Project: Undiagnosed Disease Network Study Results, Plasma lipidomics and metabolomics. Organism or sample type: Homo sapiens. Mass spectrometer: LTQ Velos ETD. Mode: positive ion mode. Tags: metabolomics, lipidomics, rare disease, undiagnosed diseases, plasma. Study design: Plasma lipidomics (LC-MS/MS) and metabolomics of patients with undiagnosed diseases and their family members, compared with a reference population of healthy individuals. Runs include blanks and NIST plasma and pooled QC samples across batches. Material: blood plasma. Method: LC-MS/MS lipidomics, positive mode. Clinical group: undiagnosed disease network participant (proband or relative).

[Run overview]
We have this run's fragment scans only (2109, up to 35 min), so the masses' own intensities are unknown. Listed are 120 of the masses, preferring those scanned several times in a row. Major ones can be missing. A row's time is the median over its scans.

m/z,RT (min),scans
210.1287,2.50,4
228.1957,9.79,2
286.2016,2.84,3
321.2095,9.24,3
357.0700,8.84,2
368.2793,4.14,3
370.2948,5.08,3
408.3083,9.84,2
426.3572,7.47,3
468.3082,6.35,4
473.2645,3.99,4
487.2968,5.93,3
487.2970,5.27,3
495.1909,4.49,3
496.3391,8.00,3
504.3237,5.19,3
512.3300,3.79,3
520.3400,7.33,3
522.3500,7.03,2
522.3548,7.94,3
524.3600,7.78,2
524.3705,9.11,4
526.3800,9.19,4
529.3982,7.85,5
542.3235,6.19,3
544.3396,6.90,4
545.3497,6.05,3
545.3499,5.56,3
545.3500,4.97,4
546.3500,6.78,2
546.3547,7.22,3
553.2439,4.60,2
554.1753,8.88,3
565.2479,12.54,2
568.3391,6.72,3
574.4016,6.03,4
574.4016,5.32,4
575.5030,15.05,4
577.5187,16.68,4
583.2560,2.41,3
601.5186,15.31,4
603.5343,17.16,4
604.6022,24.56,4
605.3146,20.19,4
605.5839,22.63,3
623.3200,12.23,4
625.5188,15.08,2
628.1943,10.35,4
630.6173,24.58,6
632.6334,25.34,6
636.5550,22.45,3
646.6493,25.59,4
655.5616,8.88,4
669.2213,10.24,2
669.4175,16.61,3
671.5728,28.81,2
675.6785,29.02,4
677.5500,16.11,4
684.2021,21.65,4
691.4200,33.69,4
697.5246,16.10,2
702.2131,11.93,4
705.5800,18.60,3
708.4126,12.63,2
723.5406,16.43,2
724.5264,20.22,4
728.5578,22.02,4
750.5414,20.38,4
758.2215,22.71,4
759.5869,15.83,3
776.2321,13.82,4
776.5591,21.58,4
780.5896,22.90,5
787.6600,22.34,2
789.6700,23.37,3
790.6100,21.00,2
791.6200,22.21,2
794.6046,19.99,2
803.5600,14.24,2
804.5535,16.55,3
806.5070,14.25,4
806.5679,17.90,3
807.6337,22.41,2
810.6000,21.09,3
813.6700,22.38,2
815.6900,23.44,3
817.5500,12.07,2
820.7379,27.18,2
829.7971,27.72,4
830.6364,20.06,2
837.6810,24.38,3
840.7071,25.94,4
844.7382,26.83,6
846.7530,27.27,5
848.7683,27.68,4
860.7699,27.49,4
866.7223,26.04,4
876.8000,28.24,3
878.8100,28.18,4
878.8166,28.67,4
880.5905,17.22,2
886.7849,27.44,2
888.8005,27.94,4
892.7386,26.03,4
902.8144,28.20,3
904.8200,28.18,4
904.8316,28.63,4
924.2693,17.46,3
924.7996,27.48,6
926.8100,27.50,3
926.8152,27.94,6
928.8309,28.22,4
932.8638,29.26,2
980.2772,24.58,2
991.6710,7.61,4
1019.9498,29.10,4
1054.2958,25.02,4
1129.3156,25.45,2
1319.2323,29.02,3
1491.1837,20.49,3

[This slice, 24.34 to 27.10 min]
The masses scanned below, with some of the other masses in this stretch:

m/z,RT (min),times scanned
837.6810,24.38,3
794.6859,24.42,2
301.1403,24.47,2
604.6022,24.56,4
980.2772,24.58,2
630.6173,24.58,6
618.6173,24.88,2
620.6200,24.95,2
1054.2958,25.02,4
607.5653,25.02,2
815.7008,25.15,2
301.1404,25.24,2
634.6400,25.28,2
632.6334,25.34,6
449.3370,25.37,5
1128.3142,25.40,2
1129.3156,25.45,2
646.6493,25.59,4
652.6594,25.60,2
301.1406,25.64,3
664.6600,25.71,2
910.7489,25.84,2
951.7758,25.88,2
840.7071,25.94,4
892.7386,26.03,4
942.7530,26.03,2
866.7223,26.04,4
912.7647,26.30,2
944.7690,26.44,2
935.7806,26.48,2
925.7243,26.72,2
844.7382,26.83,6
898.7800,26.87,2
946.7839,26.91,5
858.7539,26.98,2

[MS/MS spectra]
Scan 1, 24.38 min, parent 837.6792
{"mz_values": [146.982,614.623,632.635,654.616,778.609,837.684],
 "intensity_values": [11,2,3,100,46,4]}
Probably SM 42:1;O2, C47H95N2O6P, as [M+Na]+.
Annotated peaks: 146.982 C2H5NaO4P+; 654.616 C42H81NNaO2+; 778.609 C44H86NNaO6P+ (C3H9N lost); 837.684 C47H95N2NaO6P+ precursor

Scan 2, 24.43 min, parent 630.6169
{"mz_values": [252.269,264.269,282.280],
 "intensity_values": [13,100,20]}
A weak lead: Cer 42:2;O2, C42H81NO3, [M+H-H2O]+.
Annotated peaks: 252.269 C17H34N+; 264.269 C18H34N+; 282.280 C18H36NO+

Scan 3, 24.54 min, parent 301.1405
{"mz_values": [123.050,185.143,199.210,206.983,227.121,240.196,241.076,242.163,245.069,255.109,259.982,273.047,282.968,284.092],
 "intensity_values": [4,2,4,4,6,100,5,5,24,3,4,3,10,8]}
The ion is C16H22NaO4+. Another ion of the same compound would help confirm this. Much of the strong signal is not assigned to this ion.

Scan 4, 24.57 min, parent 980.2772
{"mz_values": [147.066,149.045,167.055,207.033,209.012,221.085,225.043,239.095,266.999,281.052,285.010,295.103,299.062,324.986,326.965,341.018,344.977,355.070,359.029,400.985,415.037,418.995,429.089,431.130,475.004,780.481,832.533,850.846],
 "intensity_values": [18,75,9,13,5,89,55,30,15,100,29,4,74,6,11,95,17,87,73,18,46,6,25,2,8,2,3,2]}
By mass alone: 149.045 C5H9O5+, 147.066 C6H11O4+. No confident formula. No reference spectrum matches.

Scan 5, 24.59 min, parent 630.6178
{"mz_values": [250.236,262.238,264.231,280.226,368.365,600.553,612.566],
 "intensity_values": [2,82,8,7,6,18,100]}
Ion formula probably C42H80NO2+. This scan alone may not settle the call. Much of the strong signal is not assigned to this ion.

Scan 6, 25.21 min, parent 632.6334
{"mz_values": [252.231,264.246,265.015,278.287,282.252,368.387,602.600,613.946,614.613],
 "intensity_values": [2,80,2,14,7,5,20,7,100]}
The ion is C42H82NO2+. This scan alone may not settle the call.

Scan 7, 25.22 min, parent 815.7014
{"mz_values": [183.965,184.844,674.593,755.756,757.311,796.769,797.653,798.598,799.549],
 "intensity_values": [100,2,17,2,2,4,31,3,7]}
Ion formula probably C47H96N2O6P+. This scan alone may not settle the call. Much of the strong signal is not assigned to this ion.

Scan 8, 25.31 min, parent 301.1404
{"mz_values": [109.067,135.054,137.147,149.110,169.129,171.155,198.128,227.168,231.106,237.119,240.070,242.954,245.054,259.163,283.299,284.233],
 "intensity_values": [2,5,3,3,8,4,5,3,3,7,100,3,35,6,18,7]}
The ion is C16H22NaO4+. Another ion of the same compound would help confirm this. Much of the strong signal is not assigned to this ion.

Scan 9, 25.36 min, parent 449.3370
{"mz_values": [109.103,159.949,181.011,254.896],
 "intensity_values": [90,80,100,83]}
Ion formula probably C26H45N2O4+. This scan alone may not settle the call.

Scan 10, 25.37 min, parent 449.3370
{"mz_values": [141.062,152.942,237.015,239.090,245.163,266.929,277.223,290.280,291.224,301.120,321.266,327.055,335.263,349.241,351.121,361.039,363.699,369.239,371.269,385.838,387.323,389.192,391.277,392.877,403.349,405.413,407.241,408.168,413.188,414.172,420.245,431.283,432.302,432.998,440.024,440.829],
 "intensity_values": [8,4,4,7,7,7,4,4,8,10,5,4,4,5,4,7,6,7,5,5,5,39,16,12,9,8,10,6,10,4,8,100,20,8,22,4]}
Ion formula probably C26H45N2O4+. This scan alone may not settle the call. Much of the strong signal is not assigned to this ion.

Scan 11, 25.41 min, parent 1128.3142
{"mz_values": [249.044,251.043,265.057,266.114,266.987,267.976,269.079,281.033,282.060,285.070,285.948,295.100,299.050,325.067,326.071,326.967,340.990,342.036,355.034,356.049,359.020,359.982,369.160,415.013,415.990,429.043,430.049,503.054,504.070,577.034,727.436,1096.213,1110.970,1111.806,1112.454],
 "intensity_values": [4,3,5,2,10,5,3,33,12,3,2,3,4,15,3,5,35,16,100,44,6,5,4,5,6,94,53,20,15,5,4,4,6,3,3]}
Likely siloxane background ion. This scan alone may not settle the call.

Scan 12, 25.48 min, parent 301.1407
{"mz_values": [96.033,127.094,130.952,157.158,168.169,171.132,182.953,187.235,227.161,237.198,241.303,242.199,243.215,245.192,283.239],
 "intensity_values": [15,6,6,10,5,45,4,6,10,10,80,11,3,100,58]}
Ion formula probably C16H22NaO4+. This scan alone may not settle the call. Much of the strong signal is not assigned to this ion.

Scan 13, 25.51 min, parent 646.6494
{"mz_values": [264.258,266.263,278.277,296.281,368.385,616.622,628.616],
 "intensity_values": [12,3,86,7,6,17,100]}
The ion is C43H84NO2+. This scan alone may not settle the call. Much of the strong signal is not assigned to this ion.

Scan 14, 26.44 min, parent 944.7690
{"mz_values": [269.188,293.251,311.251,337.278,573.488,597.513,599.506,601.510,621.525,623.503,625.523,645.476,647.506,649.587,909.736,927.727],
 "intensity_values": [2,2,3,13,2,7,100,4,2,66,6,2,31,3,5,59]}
The ion is C61H102NO6+. Likely class: Glycerolipids.
Annotated peaks: 599.506 C42H65NO+•; 623.503 C41H67O4+; 647.506 C43H67O4+; 909.736 C61H97O5+ (H2O + NH3 lost)

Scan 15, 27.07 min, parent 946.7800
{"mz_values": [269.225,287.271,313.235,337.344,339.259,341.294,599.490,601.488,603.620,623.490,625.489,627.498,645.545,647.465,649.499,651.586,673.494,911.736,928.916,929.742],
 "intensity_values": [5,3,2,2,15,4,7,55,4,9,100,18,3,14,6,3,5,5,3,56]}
Ion formula probably C59H105NNaO6+. Another ion of the same compound would help confirm this.

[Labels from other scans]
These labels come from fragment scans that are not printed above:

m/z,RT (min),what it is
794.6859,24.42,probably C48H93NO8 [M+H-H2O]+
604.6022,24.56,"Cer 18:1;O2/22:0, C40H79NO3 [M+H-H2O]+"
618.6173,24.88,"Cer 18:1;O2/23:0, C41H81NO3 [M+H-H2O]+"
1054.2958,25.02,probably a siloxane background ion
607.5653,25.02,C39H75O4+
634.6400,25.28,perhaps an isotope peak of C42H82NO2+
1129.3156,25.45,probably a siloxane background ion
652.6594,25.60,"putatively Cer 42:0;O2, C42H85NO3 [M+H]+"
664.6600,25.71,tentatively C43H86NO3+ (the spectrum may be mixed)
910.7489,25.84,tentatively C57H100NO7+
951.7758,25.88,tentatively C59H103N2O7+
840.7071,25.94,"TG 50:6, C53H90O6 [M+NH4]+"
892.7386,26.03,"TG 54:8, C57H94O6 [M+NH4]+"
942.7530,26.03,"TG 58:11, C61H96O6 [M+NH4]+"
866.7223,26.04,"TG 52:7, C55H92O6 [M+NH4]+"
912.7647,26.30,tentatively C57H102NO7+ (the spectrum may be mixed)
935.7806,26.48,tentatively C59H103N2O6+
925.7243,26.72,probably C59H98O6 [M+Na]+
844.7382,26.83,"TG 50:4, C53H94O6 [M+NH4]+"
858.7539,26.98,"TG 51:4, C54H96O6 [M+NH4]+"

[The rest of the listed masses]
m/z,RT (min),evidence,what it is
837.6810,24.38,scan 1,"likely SM 42:1;O2, C47H95N2O6P [M+Na]+"
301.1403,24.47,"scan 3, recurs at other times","probably C16H22NaO4+ (the spectrum may be mixed) (perhaps background, or a peak's tail)"
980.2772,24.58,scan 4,unassigned
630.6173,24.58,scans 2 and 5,"tentatively Cer 42:2;O2, C42H81NO3 [M+H-H2O]+"
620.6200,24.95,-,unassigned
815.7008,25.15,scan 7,tentatively C47H96N2O6P+ (the spectrum may be mixed)
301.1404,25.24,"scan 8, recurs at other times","probably C16H22NaO4+ (the spectrum may be mixed) (perhaps background, or a peak's tail)"
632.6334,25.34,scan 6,probably C42H82NO2+
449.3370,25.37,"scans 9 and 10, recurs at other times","tentatively C26H45N2O4+ (perhaps background, or a peak's tail)"
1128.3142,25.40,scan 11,probably a siloxane background ion
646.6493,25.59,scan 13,probably C43H84NO2+ (the spectrum may be mixed)
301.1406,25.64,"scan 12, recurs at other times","tentatively C16H22NaO4+ (the spectrum may be mixed) (perhaps background, or a peak's tail)"
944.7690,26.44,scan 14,C61H102NO6+
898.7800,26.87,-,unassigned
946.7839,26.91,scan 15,tentatively C59H105NNaO6+